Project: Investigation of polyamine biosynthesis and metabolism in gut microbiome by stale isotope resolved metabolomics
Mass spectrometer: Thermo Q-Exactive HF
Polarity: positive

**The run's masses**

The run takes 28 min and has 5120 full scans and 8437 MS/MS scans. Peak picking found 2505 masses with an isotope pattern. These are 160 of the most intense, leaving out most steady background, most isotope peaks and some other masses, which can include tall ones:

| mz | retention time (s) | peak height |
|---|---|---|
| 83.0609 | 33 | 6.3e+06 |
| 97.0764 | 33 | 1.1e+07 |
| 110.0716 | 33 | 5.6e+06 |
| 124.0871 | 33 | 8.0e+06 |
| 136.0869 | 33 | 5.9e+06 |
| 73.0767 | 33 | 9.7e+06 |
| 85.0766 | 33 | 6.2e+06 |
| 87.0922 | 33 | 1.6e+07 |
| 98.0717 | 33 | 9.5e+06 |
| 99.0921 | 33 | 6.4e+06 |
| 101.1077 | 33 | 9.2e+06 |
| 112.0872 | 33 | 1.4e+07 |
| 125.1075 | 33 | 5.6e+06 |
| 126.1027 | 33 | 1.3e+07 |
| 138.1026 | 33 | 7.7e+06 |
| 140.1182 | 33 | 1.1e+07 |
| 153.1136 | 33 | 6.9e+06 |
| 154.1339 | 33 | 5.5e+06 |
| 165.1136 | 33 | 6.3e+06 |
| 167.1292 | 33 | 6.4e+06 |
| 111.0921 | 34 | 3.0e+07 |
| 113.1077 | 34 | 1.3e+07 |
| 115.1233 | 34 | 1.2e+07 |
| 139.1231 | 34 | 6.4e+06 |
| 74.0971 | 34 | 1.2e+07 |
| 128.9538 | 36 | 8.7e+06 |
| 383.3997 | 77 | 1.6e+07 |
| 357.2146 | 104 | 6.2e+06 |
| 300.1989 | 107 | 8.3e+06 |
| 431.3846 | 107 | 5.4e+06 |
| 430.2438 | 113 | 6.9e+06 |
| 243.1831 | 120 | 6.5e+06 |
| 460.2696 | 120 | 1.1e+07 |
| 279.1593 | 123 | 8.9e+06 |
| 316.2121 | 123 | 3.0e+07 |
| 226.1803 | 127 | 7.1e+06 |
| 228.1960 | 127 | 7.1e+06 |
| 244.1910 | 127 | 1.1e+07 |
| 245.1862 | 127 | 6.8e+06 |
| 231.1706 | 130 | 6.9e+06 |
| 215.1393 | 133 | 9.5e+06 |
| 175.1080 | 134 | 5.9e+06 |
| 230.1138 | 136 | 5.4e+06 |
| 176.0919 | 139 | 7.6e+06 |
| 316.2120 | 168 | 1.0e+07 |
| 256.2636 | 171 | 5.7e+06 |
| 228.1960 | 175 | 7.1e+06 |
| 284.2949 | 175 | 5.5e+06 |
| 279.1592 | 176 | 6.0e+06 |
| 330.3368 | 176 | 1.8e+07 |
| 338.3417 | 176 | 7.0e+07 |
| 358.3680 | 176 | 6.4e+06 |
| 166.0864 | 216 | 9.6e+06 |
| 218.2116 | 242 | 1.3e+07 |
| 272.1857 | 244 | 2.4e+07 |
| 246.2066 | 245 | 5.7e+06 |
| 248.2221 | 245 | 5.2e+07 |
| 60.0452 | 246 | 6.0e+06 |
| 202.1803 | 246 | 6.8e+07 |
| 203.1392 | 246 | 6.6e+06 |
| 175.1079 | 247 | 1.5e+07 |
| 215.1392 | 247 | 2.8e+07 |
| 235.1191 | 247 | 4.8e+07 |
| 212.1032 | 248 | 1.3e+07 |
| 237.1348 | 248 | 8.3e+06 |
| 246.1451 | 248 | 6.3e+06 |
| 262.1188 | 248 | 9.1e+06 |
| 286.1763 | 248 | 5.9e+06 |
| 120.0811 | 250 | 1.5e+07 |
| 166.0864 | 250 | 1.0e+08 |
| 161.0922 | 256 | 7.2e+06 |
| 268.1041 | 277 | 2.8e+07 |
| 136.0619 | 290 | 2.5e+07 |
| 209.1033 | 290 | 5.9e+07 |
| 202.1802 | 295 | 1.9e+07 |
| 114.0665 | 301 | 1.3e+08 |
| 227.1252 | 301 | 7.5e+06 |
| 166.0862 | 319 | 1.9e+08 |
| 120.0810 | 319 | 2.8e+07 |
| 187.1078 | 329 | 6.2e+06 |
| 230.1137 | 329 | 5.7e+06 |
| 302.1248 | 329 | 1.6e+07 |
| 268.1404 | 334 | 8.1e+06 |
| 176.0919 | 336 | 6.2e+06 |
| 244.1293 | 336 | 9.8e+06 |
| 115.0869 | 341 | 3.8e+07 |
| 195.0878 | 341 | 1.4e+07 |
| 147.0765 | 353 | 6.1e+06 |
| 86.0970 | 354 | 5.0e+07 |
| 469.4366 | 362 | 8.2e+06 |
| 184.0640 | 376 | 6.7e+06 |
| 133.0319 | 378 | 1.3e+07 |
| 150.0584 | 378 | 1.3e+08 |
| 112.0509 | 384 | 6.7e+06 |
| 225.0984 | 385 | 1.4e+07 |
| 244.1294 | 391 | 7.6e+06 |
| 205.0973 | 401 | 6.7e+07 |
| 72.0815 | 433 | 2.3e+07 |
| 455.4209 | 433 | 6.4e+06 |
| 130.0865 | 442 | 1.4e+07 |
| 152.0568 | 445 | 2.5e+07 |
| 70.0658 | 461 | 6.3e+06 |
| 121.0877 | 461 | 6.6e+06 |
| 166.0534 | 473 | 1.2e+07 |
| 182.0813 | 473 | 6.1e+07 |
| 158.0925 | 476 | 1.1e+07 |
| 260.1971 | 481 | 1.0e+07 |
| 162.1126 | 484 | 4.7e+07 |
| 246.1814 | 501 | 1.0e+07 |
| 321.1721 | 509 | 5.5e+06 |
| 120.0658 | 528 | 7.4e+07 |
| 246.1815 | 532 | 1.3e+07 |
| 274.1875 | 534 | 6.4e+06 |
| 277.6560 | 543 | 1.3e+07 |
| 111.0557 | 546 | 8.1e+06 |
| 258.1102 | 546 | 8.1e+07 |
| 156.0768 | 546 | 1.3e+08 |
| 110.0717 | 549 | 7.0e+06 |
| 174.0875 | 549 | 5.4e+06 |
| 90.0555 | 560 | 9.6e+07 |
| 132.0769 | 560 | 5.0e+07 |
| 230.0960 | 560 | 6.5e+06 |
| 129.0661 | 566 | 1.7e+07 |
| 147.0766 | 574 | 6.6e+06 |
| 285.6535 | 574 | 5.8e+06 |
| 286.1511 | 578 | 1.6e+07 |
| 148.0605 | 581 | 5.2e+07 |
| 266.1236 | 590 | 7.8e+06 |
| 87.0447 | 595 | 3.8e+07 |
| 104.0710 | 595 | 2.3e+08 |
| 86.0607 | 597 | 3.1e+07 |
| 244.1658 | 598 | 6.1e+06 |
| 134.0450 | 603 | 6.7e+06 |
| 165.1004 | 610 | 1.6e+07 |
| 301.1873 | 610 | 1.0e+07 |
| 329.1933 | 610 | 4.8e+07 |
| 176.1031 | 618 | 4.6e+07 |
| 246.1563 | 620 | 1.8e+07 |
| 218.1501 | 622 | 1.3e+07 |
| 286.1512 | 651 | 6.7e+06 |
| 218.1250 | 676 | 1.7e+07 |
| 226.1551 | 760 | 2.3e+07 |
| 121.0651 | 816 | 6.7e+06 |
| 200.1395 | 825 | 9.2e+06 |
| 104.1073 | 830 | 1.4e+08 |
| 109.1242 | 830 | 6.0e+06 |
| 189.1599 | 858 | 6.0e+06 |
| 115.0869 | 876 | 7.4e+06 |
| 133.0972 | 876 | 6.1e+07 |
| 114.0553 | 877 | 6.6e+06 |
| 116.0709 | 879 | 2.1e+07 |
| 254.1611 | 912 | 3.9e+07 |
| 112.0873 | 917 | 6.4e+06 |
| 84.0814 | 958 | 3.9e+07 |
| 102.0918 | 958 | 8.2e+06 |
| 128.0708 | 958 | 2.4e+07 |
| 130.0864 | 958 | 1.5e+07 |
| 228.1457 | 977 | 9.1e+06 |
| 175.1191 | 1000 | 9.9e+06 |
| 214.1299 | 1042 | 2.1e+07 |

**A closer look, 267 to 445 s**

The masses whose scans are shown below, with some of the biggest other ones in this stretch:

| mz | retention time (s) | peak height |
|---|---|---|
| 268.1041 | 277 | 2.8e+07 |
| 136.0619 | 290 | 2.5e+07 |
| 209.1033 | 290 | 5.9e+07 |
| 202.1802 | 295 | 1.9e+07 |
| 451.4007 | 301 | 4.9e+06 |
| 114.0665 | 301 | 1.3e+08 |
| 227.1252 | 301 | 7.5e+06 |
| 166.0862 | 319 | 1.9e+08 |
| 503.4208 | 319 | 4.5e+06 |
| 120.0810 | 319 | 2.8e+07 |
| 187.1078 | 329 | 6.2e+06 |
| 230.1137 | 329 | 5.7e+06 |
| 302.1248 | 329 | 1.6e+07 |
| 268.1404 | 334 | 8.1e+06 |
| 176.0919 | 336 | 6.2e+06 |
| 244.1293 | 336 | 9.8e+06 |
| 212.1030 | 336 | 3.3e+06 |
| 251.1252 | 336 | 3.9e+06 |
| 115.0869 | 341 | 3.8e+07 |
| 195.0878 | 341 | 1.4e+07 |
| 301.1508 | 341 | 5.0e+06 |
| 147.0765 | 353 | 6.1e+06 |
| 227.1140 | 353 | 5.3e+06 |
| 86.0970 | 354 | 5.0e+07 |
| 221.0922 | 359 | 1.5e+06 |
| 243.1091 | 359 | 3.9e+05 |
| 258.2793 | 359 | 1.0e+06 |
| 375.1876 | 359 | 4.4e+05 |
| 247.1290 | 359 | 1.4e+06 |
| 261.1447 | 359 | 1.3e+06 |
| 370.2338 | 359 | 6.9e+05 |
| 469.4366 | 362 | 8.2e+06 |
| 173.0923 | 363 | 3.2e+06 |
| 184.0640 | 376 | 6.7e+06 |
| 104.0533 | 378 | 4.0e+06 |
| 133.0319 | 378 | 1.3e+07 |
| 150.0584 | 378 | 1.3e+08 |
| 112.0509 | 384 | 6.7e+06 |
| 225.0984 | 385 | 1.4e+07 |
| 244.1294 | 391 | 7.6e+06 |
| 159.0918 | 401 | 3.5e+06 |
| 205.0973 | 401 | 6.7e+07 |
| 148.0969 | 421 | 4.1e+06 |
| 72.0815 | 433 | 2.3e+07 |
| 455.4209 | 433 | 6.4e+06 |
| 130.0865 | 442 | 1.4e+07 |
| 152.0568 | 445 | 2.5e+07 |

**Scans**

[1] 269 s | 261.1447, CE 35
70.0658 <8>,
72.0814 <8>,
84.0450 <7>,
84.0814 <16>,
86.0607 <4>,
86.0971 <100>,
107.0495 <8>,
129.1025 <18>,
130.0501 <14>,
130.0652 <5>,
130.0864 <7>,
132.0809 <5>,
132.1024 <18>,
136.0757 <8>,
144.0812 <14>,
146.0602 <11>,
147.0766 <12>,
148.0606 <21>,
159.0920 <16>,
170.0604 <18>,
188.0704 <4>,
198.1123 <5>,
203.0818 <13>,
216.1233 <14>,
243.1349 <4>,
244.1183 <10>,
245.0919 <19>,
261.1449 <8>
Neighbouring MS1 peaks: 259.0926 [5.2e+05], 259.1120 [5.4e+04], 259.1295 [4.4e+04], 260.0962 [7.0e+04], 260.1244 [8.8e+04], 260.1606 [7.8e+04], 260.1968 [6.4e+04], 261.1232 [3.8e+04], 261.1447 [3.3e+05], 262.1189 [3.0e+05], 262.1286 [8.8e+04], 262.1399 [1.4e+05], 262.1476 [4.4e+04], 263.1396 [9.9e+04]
Ion C11H21N2O5+, likely [M+H]+ of C11H20N2O5; structure open. Likely class: Carboxylic acids and derivatives.
Peak assignments:
  261.1449 C11H21N2O5+ precursor
  244.1183 C11H18NO5+
  243.1349 C11H19N2O4+
  216.1233 C10H18NO4+
  198.1123 C10H16NO3+
  159.0920 C10H11N2+
  148.0606 C5H10NO4+
  147.0766 C5H11N2O3+
  146.0602 C9H8NO+
  144.0812 C10H10N+
  136.0757 C8H10NO+
  132.1024 C6H14NO2+
  132.0809 C9H10N+
  130.0864 C6H12NO2+
  130.0652 C9H8N+
  130.0501 C5H8NO3+
  129.1025 C6H13N2O+
  107.0495 C7H7O+
  86.0971 C5H12N+
  86.0607 C4H8NO+
  84.0814 C5H10N+
  84.0450 C4H6NO+
  72.0814 C4H10N+
  70.0658 C4H8N+
Candidates for C11H20N2O5 [M+H]+, with the chance of each:
  Leu-Glu, CC(C)CC(N)C(=O)NC(CCC(=O)O)C(=O)O 6%
  gamma-Glu-Ile, CCC(C)C(NC(=O)CCC(N)C(=O)O)C(=O)O 4%
  not listed 90%

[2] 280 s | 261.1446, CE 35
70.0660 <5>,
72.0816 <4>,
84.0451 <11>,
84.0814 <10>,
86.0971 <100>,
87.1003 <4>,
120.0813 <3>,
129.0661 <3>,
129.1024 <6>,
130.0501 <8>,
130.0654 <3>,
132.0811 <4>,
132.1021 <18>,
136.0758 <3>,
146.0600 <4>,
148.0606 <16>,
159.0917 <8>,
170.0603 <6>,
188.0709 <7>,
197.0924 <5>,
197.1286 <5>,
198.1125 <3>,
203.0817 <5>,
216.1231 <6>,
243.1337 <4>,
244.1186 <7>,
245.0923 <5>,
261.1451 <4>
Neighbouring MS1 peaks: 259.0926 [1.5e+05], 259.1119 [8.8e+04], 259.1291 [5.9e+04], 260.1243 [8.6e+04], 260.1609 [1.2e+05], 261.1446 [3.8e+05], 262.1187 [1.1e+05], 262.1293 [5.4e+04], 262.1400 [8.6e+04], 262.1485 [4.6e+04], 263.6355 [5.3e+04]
Formula C11H20N2O5, ion [M+H]+. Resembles Leu-Glu (CC(C)CC(N)C(=O)NC(CCC(=O)O)C(=O)O) but not peak for peak; possibly an isomer. Could also be gamma-Glutamylleucine (CC(C)CC(NC(=O)CCC(N)C(=O)O)C(=O)O).
Peak assignments:
  261.1451 C11H21N2O5+ precursor
  148.0606 C5H10NO4+
  136.0758 C8H10NO+
  130.0501 C5H8NO3+
  129.1024 C6H13N2O+
  86.0971 C5H12N+
  84.0814 C5H10N+
  84.0451 C4H6NO+
  72.0816 C4H10N+
  70.0660 C4H8N+

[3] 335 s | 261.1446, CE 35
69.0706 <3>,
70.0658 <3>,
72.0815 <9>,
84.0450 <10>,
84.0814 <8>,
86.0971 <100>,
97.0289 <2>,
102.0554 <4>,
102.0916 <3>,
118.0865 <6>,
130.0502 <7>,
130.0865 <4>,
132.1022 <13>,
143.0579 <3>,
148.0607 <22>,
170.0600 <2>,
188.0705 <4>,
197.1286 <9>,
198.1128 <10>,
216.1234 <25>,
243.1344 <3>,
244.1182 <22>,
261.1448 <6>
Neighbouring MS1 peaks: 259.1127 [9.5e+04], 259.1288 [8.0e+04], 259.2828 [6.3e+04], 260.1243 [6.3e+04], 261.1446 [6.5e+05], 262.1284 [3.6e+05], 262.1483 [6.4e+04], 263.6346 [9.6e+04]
Ion formula C11H21N2O5+; adduct and structure open.
Peak assignments:
  261.1448 C11H21N2O5+ precursor
  244.1182 C11H18NO5+
  216.1234 C10H18NO4+
  198.1128 C10H16NO3+
  197.1286 C10H17N2O2+
  148.0607 C5H10NO4+
  132.1022 C6H14NO2+
  130.0865 C6H12NO2+
  130.0502 C5H8NO3+
  118.0865 C5H12NO2+
  86.0971 C5H12N+
  84.0814 C5H10N+
  84.0450 C4H6NO+
  72.0815 C4H10N+

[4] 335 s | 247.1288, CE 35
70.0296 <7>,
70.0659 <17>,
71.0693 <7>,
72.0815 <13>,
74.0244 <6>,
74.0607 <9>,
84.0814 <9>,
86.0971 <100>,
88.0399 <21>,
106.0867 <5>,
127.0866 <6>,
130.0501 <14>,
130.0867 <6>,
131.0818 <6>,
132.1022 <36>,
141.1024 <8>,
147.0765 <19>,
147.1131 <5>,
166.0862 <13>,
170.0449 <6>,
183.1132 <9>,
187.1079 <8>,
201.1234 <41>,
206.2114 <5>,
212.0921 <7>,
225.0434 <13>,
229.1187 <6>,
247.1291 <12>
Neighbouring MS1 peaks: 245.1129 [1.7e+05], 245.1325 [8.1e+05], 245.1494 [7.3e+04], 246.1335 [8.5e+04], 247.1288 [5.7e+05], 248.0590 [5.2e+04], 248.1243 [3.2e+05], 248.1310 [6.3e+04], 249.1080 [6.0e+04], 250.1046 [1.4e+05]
Ion C10H19N2O5+, likely [M+H]+ of C10H18N2O5; structure open.
Peak assignments:
  247.1291 C10H19N2O5+ precursor
  229.1187 C10H17N2O4+
  212.0921 C10H14NO4+
  201.1234 C9H17N2O3+
  187.1079 C8H15N2O3+
  183.1132 C9H15N2O2+
  170.0449 C7H8NO4+
  166.0862 C9H12NO2+
  147.1131 C6H15N2O2+
  147.0765 C5H11N2O3+
  141.1024 C7H13N2O+
  132.1022 C6H14NO2+
  131.0818 C5H11N2O2+
  130.0867 C6H12NO2+
  130.0501 C5H8NO3+
  127.0866 C6H11N2O+
  106.0867 C4H12NO2+
  88.0399 C3H6NO2+
  86.0971 C5H12N+
  84.0814 C5H10N+
  74.0607 C3H8NO+
  74.0244 C2H4NO2+
  72.0815 C4H10N+
  70.0659 C4H8N+
  70.0296 C3H4NO+
Candidates for C10H18N2O5 [M+H]+, with the chance of each:
  Asp-Ile, CCC(C)C(NC(=O)C(N)CC(=O)O)C(=O)O 24%
  aspartylleucine, CC(C)CC(NC(=O)C(N)CC(=O)O)C(=O)O 12%
  not listed 64%

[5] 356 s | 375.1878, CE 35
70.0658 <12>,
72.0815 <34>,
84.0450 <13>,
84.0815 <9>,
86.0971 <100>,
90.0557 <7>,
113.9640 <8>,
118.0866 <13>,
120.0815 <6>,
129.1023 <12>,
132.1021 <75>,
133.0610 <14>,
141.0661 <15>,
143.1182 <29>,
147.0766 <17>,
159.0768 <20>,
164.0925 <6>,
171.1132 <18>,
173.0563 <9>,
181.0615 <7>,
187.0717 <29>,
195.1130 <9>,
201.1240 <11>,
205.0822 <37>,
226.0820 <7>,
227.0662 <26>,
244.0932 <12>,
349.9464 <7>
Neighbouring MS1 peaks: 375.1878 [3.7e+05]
Ion C15H27N4O7+, likely [M+H]+ of C15H26N4O7; structure open.
Peak assignments:
  244.0932 C9H14N3O5+
  227.0662 C9H11N2O5+
  205.0822 C7H13N2O5+
  201.1240 C9H17N2O3+
  195.1130 C10H15N2O2+
  187.0717 C7H11N2O4+
  181.0615 C8H9N2O3+
  173.0563 C6H9N2O4+
  171.1132 C8H15N2O2+
  164.0925 C6H14NO4+
  159.0768 C6H11N2O3+
  147.0766 C5H11N2O3+
  143.1182 C7H15N2O+
  141.0661 C6H9N2O2+
  133.0610 C4H9N2O3+
  132.1021 C6H14NO2+
  129.1023 C6H13N2O+
  120.0815 C8H10N+
  118.0866 C5H12NO2+
  90.0557 C3H8NO2+
  86.0971 C5H12N+
  84.0815 C5H10N+
  84.0450 C4H6NO+
  72.0815 C4H10N+
  70.0658 C4H8N+

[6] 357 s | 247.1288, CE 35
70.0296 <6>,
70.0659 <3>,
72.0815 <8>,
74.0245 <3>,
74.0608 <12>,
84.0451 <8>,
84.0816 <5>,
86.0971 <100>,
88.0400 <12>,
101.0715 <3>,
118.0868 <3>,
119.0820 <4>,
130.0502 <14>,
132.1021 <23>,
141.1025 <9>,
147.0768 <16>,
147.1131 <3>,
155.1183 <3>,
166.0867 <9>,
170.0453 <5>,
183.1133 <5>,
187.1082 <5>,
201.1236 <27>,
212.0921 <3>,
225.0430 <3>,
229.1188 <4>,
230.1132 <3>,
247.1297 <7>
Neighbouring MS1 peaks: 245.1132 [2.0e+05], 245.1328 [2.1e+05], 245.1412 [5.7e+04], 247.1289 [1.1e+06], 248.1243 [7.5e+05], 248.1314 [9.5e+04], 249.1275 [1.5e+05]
Ion C10H19N2O5+, likely [M+H]+ of C10H18N2O5; structure open.
Peak assignments:
  247.1297 C10H19N2O5+ precursor
  201.1236 C9H17N2O3+
  187.1082 C8H15N2O3+
  183.1133 C9H15N2O2+
  170.0453 C7H8NO4+
  166.0867 C9H12NO2+
  147.0768 C5H11N2O3+
  141.1025 C7H13N2O+
  132.1021 C6H14NO2+
  130.0502 C5H8NO3+
  88.0400 C3H6NO2+
  86.0971 C5H12N+
  84.0816 C5H10N+
  84.0451 C4H6NO+
  74.0608 C3H8NO+
  72.0815 C4H10N+
  70.0296 C3H4NO+
Candidates for C10H18N2O5 [M+H]+, with the chance of each:
  Asp-Ile, CCC(C)C(NC(=O)C(N)CC(=O)O)C(=O)O 14%
  aspartylleucine, CC(C)CC(NC(=O)C(N)CC(=O)O)C(=O)O 4%
  not listed 82%

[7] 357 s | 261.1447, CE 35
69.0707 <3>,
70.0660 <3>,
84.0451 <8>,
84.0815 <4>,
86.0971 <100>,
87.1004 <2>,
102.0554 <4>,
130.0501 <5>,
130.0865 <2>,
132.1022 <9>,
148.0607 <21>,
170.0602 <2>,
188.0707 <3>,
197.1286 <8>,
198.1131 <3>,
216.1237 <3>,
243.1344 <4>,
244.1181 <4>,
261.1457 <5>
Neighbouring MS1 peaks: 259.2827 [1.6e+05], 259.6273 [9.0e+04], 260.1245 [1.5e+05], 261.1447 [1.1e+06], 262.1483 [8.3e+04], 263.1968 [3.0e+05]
Tentative: Leu-Glu (C11H20N2O5, [M+H]+), CC(C)CC(N)C(=O)NC(CCC(=O)O)C(=O)O, or a close isomer. Ambiguous: Isoleucylglutamate (CCC(C)C(N)C(=O)NC(CCC(=O)O)C(=O)O) fits too.
Peak assignments:
  261.1457 C11H21N2O5+ precursor
  243.1344 C11H19N2O4+
  148.0607 C5H10NO4+
  130.0865 C6H12NO2+
  130.0501 C5H8NO3+
  102.0554 C4H8NO2+
  86.0971 C5H12N+
  84.0815 C5H10N+
  84.0451 C4H6NO+
  70.0660 C4H8N+
  69.0707 C5H9+

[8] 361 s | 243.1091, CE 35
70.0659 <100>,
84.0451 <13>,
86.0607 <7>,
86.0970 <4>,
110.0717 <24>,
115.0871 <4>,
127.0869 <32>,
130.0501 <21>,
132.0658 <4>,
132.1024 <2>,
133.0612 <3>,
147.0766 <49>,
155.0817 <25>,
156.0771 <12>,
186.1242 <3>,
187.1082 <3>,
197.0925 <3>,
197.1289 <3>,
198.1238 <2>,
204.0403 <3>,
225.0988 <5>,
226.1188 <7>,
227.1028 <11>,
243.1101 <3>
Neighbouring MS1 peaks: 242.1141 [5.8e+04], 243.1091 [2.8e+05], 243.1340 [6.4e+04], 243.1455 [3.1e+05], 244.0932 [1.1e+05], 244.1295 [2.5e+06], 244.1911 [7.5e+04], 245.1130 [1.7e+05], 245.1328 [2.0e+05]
Ion formula C9H15N4O4+; adduct and structure open.
Peak assignments:
  243.1101 C9H15N4O4+ precursor
  225.0988 C9H13N4O3+
  156.0771 C6H10N3O2+
  155.0817 C7H11N2O2+
  147.0766 C5H11N2O3+
  132.0658 C5H10NO3+
  130.0501 C5H8NO3+
  127.0869 C6H11N2O+
  110.0717 C5H8N3+
  86.0970 C5H12N+
  86.0607 C4H8NO+
  84.0451 C4H6NO+
  70.0659 C4H8N+

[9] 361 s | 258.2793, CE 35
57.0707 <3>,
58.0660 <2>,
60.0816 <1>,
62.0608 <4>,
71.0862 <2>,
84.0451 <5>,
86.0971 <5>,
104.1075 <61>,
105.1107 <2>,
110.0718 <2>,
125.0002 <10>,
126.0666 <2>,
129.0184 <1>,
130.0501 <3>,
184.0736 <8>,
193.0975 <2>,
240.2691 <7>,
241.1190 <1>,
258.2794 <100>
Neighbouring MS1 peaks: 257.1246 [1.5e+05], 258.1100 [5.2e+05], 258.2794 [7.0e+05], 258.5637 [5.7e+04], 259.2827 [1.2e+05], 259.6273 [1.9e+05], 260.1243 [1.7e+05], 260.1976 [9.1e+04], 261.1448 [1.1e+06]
Ion C16H36NO+, likely [M+H]+ of C16H35NO; structure open.
Peak assignments:
  258.2794 C16H36NO+ precursor
  240.2691 C16H34N+
  104.1075 C5H14NO+
  86.0971 C5H12N+
  62.0608 C2H8NO+
  57.0707 C4H9+

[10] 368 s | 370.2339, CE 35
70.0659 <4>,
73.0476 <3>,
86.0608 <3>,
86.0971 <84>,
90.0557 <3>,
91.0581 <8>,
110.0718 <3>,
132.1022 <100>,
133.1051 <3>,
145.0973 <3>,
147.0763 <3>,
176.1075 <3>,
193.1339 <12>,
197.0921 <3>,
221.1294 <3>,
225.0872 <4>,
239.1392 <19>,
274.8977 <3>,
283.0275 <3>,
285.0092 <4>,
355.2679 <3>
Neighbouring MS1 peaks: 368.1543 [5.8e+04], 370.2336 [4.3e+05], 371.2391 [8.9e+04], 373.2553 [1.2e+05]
Best ion formula, uncertain: C18H32N3O5+.
Peak assignments:
  239.1392 C12H19N2O3+
  193.1339 C11H17N2O+
  132.1022 C6H14NO2+
  86.0971 C5H12N+

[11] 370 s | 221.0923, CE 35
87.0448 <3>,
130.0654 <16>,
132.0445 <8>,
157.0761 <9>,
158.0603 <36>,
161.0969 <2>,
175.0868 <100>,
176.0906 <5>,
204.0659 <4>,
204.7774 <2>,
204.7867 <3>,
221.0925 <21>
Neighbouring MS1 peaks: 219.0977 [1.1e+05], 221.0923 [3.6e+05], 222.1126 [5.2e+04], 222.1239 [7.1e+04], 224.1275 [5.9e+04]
Tentatively Oxindolylalanine, NC(CC1C(=O)Nc2ccccc21)C(=O)O (C11H12N2O3, [M+H]+).
Peak assignments:
  221.0925 C11H13N2O3+ precursor
  204.0659 C11H10NO3+
  175.0868 C10H11N2O+
  158.0603 C10H8NO+
  157.0761 C10H9N2+
  132.0445 C8H6NO+
  130.0654 C9H8N+
Candidates for C11H12N2O3 [M+H]+, with the chance of each:
  Oxindolylalanine, NC(CC1C(=O)Nc2ccccc21)C(=O)O 63%
  O=C(O)C1CC2c3ccccc3NOC2N1 4%
  2-(3-amino-2-oxo-3,4-dihydro-1H-quinolin-4-yl)acetic acid, NC1C(=O)Nc2ccccc2C1CC(=O)O 4%
  O=C(O)C1CC2(O)c3ccccc3NC2N1 3%
  not listed 26%

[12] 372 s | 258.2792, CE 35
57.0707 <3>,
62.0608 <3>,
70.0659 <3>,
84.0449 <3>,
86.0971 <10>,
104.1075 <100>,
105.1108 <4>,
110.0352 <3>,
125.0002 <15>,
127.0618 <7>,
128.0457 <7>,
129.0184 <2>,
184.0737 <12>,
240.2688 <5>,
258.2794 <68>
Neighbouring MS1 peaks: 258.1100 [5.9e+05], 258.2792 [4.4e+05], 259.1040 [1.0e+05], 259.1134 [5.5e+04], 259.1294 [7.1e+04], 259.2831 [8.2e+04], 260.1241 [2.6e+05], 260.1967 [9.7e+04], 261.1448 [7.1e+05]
Ion C16H36NO+, likely [M+H]+ of C16H35NO; structure open. The spectrum may be mixed.
Peak assignments:
  258.2794 C16H36NO+ precursor
  240.2688 C16H34N+
  104.1075 C5H14NO+
  86.0971 C5H12N+

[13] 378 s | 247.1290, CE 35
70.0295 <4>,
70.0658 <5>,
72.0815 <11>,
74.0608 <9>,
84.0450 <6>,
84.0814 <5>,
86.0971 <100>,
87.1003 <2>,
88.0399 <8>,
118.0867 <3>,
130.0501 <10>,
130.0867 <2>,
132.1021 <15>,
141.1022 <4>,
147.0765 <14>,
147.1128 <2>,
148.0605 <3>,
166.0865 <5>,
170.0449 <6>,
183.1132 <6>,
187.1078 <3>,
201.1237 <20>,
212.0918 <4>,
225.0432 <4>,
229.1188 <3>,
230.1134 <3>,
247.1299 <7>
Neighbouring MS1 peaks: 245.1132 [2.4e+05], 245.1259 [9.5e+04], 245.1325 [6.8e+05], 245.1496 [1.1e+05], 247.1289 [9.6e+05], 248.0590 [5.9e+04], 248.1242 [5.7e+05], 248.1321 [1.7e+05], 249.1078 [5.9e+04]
Ion C10H19N2O5+, likely [M+H]+ of C10H18N2O5; structure open.
Peak assignments:
  247.1299 C10H19N2O5+ precursor
  201.1237 C9H17N2O3+
  183.1132 C9H15N2O2+
  170.0449 C7H8NO4+
  166.0865 C9H12NO2+
  147.0765 C5H11N2O3+
  141.1022 C7H13N2O+
  132.1021 C6H14NO2+
  130.0501 C5H8NO3+
  88.0399 C3H6NO2+
  86.0971 C5H12N+
  84.0814 C5H10N+
  84.0450 C4H6NO+
  74.0608 C3H8NO+
  72.0815 C4H10N+
  70.0658 C4H8N+
  70.0295 C3H4NO+
Candidates for C10H18N2O5 [M+H]+, with the chance of each:
  Asp-Ile, CCC(C)C(NC(=O)C(N)CC(=O)O)C(=O)O 14%
  aspartylleucine, CC(C)CC(NC(=O)C(N)CC(=O)O)C(=O)O 4%
  not listed 82%

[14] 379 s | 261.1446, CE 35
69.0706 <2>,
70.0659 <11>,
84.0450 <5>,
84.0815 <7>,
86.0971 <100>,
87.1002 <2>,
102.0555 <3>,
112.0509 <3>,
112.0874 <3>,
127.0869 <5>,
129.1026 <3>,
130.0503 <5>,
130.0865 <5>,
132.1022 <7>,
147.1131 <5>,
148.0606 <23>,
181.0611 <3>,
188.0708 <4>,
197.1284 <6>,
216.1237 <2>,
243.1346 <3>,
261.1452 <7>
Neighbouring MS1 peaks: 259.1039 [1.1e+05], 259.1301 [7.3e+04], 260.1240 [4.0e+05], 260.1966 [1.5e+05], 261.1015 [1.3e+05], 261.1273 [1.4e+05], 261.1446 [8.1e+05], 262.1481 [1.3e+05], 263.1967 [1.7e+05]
Level 3: C11H20N2O5 | [M+H]+ | Leu-Glu or isomer | NC(CC(C)C)C(=O)NC(CCC(=O)O)C(=O)O.
Peak assignments:
  261.1452 C11H21N2O5+ precursor
  243.1346 C11H19N2O4+
  148.0606 C5H10NO4+
  147.1131 C6H15N2O2+
  130.0865 C6H12NO2+
  130.0503 C5H8NO3+
  129.1026 C6H13N2O+
  102.0555 C4H8NO2+
  86.0971 C5H12N+
  84.0815 C5H10N+
  84.0450 C4H6NO+
  70.0659 C4H8N+
  69.0706 C5H9+

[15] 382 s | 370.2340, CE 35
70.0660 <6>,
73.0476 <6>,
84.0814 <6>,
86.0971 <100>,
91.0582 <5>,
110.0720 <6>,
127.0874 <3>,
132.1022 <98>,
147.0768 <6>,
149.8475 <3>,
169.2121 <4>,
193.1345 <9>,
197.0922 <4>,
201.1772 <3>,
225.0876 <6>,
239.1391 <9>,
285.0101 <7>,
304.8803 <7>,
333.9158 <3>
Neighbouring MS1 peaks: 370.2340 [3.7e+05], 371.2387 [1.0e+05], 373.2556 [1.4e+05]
Best ion formula, uncertain: C18H32N3O5+.
Peak assignments:
  239.1391 C12H19N2O3+
  225.0876 C10H13N2O4+
  193.1345 C11H17N2O+
  147.0768 C5H11N2O3+
  132.1022 C6H14NO2+
  110.0720 C5H8N3+
  86.0971 C5H12N+
  84.0814 C5H10N+
  70.0660 C4H8N+

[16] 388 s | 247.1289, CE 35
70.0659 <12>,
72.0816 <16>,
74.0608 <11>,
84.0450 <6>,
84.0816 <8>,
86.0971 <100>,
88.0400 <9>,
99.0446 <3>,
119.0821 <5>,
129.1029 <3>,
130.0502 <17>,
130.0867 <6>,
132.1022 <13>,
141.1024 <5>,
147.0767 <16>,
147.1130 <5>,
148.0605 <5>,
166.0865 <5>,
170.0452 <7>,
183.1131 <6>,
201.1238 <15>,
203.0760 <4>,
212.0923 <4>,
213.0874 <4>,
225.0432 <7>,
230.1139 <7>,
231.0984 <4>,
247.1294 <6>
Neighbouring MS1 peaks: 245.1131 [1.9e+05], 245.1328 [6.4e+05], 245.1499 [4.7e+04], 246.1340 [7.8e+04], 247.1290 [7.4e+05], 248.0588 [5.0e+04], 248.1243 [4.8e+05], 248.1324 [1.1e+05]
Ion C10H19N2O5+, likely [M+H]+ of C10H18N2O5; structure open.
Peak assignments:
  247.1294 C10H19N2O5+ precursor
  231.0984 C9H15N2O5+
  213.0874 C9H13N2O4+
  212.0923 C10H14NO4+
  201.1238 C9H17N2O3+
  183.1131 C9H15N2O2+
  170.0452 C7H8NO4+
  166.0865 C9H12NO2+
  148.0605 C5H10NO4+
  147.1130 C6H15N2O2+
  147.0767 C5H11N2O3+
  141.1024 C7H13N2O+
  132.1022 C6H14NO2+
  130.0867 C6H12NO2+
  130.0502 C5H8NO3+
  119.0821 C4H11N2O2+
  88.0400 C3H6NO2+
  86.0971 C5H12N+
  84.0816 C5H10N+
  84.0450 C4H6NO+
  74.0608 C3H8NO+
  72.0816 C4H10N+
  70.0659 C4H8N+
Candidates for C10H18N2O5 [M+H]+, with the chance of each:
  Asp-Ile, CCC(C)C(NC(=O)C(N)CC(=O)O)C(=O)O 14%
  aspartylleucine, CC(C)CC(NC(=O)C(N)CC(=O)O)C(=O)O 4%
  not listed 82%

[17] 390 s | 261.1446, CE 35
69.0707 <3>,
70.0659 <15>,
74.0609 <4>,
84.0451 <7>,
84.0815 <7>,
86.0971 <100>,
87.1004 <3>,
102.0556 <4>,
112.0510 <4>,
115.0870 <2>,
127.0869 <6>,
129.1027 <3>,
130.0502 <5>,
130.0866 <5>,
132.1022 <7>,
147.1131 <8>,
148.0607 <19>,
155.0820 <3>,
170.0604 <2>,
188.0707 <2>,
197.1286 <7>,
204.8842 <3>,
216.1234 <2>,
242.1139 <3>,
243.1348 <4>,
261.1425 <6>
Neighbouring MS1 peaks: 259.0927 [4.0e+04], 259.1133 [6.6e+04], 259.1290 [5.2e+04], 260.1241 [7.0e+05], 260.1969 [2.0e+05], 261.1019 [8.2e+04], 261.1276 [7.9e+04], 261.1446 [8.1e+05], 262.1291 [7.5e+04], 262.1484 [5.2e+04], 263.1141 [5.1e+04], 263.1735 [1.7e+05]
Formula C11H20N2O5, ion [M+H]+. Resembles Leu-Glu (C(CCC(=O)O)(NC(=O)C(N)CC(C)C)C(=O)O) but not peak for peak; possibly an isomer.
Peak assignments:
  261.1425 C11H21N2O5+ precursor
  243.1348 C11H19N2O4+
  148.0607 C5H10NO4+
  147.1131 C6H15N2O2+
  130.0866 C6H12NO2+
  130.0502 C5H8NO3+
  129.1027 C6H13N2O+
  102.0556 C4H8NO2+
  86.0971 C5H12N+
  84.0815 C5H10N+
  84.0451 C4H6NO+
  70.0659 C4H8N+
  69.0707 C5H9+

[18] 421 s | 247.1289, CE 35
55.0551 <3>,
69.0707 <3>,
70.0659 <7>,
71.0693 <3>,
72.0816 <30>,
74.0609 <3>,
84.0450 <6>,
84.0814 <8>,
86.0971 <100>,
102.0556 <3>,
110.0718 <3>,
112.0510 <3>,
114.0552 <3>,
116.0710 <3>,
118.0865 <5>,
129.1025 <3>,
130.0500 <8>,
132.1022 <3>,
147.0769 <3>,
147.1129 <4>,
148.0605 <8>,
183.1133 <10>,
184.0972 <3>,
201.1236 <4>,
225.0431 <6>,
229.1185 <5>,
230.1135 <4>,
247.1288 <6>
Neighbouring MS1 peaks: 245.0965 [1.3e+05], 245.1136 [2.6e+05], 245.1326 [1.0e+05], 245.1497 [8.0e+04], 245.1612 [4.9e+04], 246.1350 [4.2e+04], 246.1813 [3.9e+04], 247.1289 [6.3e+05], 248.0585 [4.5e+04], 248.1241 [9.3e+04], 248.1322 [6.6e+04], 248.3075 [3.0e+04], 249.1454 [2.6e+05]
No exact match. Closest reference: Leu-Glu, CC(C)CC(N)C(=O)NC(CCC(=O)O)C(=O)O ([M+H]+ 261.1445), shifted by -14.0157 (-CH2). Formula C10H18N2O5, [M+H]+. The scaffold is a hypothesis.
Peak assignments:
  247.1288 C10H19N2O5+ precursor
  229.1185 C10H17N2O4+
  201.1236 C9H17N2O3+
  148.0605 C5H10NO4+
  147.1129 C6H15N2O2+
  147.0769 C5H11N2O3+
  130.0500 C5H8NO3+
  129.1025 C6H13N2O+
  118.0865 C5H12NO2+
  116.0710 C5H10NO2+
  102.0556 C4H8NO2+
  86.0971 C5H12N+
  84.0814 C5H10N+
  84.0450 C4H6NO+
  72.0816 C4H10N+
  70.0659 C4H8N+
  69.0707 C5H9+
  55.0551 C4H7+

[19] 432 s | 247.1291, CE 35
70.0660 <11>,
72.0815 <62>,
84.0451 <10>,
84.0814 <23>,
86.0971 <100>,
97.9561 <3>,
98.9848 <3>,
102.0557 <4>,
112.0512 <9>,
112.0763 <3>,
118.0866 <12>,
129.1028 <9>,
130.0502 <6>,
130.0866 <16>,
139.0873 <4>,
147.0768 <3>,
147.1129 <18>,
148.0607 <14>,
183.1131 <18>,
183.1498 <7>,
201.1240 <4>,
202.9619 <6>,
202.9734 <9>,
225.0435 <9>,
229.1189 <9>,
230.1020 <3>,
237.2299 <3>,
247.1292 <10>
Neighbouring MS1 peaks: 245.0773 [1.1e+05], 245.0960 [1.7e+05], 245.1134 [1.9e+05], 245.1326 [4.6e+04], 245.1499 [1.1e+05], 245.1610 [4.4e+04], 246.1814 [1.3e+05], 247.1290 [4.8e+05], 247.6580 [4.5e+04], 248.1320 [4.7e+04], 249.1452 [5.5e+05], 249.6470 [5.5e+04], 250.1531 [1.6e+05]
Ion C10H19N2O5+, likely [M+H]+ of C10H18N2O5; structure open. Likely class: Carboxylic acids and derivatives.
Peak assignments:
  247.1292 C10H19N2O5+ precursor
  229.1189 C10H17N2O4+
  201.1240 C9H17N2O3+
  183.1131 C9H15N2O2+
  148.0607 C5H10NO4+
  147.1129 C6H15N2O2+
  139.0873 C7H11N2O+
  130.0866 C6H12NO2+
  130.0502 C5H8NO3+
  129.1028 C6H13N2O+
  118.0866 C5H12NO2+
  102.0557 C4H8NO2+
  86.0971 C5H12N+
  84.0814 C5H10N+
  84.0451 C4H6NO+
  72.0815 C4H10N+
  70.0660 C4H8N+
Candidates for C10H18N2O5 [M+H]+, with the chance of each:
  Ile-Asp, CCC(C)C(N)C(=O)NC(CC(=O)O)C(=O)O 13%
  Leu-Asp, CC(C)CC(N)C(=O)NC(CC(=O)O)C(=O)O 11%
  Asp-Ile, CCC(C)C(NC(=O)C(N)CC(=O)O)C(=O)O 7%
  not listed 69%

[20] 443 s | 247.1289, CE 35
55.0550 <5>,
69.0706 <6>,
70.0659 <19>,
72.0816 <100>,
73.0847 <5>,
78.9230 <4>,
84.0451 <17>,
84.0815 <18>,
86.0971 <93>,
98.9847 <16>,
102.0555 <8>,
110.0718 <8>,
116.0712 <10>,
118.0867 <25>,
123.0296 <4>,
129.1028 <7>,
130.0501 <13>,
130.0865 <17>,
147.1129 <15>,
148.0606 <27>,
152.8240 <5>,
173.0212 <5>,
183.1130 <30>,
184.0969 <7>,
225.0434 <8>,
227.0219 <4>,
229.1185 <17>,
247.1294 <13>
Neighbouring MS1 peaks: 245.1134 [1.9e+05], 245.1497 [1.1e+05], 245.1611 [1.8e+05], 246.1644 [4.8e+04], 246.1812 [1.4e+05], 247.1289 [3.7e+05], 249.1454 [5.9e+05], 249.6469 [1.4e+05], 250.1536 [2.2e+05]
Ion C10H19N2O5+, likely [M+H]+ of C10H18N2O5; structure open. Likely class: Carboxylic acids and derivatives.
Peak assignments:
  247.1294 C10H19N2O5+ precursor
  229.1185 C10H17N2O4+
  184.0969 C9H14NO3+
  183.1130 C9H15N2O2+
  148.0606 C5H10NO4+
  147.1129 C6H15N2O2+
  130.0865 C6H12NO2+
  130.0501 C5H8NO3+
  129.1028 C6H13N2O+
  123.0296 C3H7O5+
  118.0867 C5H12NO2+
  116.0712 C5H10NO2+
  102.0555 C4H8NO2+
  86.0971 C5H12N+
  84.0815 C5H10N+
  84.0451 C4H6NO+
  72.0816 C4H10N+
  70.0659 C4H8N+
  69.0706 C5H9+
  55.0550 C4H7+
Candidates for C10H18N2O5 [M+H]+, with the chance of each:
  Ile-Asp, CCC(C)C(N)C(=O)NC(CC(=O)O)C(=O)O 13%
  Leu-Asp, CC(C)CC(N)C(=O)NC(CC(=O)O)C(=O)O 11%
  Asp-Ile, CCC(C)C(NC(=O)C(N)CC(=O)O)C(=O)O 7%
  not listed 69%

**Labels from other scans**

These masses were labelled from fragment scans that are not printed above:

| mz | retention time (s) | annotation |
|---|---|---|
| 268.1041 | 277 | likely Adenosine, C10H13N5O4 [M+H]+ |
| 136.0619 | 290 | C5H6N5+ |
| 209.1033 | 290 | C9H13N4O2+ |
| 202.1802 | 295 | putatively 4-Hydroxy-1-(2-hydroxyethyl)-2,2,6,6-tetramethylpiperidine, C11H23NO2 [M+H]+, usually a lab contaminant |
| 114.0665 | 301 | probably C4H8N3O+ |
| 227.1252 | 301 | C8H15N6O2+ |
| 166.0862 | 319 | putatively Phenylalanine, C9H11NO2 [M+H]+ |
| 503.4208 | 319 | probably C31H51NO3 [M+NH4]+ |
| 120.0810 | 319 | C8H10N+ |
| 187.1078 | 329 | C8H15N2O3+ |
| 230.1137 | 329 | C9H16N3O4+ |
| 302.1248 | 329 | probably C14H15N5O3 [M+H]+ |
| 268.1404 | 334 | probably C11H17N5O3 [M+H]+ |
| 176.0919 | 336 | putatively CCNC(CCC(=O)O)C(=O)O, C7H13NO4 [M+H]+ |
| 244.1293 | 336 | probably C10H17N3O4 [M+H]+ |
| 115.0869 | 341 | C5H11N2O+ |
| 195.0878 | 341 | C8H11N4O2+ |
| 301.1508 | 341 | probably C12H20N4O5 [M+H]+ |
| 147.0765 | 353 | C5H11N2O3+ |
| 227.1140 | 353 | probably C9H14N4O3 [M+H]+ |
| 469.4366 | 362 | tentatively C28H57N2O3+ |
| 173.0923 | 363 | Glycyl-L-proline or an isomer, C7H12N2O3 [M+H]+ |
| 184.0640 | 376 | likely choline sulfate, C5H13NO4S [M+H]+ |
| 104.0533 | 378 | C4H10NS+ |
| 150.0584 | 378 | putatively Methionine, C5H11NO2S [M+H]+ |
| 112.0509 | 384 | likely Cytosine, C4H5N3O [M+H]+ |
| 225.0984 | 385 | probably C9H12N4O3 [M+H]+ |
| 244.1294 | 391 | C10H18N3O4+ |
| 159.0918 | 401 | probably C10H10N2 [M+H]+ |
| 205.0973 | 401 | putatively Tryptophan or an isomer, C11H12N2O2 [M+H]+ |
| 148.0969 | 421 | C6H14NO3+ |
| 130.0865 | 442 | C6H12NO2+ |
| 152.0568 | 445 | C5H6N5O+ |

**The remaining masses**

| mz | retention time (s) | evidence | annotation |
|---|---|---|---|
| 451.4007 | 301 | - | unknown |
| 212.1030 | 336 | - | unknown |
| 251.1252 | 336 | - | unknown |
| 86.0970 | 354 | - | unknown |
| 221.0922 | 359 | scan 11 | tentatively Oxindolylalanine, C11H12N2O3 [M+H]+ |
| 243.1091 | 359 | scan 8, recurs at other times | C9H15N4O4+ (perhaps background, or a peak's tail) |
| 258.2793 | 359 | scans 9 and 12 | probably C16H35NO [M+H]+ |
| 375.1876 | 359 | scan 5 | probably C15H26N4O7 [M+H]+ |
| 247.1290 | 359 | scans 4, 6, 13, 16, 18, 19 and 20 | probably C10H18N2O5 [M+H]+ |
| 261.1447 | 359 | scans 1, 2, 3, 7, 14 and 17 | tentatively Leu-Glu or an isomer, C11H20N2O5 [M+H]+ |
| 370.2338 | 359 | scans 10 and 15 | tentatively C18H32N3O5+ |
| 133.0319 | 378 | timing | probably [M+H-NH3]+ of the molecule that gives 150.0584 (putatively Methionine) |
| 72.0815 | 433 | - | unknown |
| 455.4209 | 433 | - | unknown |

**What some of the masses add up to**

- At 378 s, 2 masses probably come from one molecule, putatively Methionine (C5H11NO2S): 150.0584 [M+H]+ and 133.0319 [M+H-NH3]+.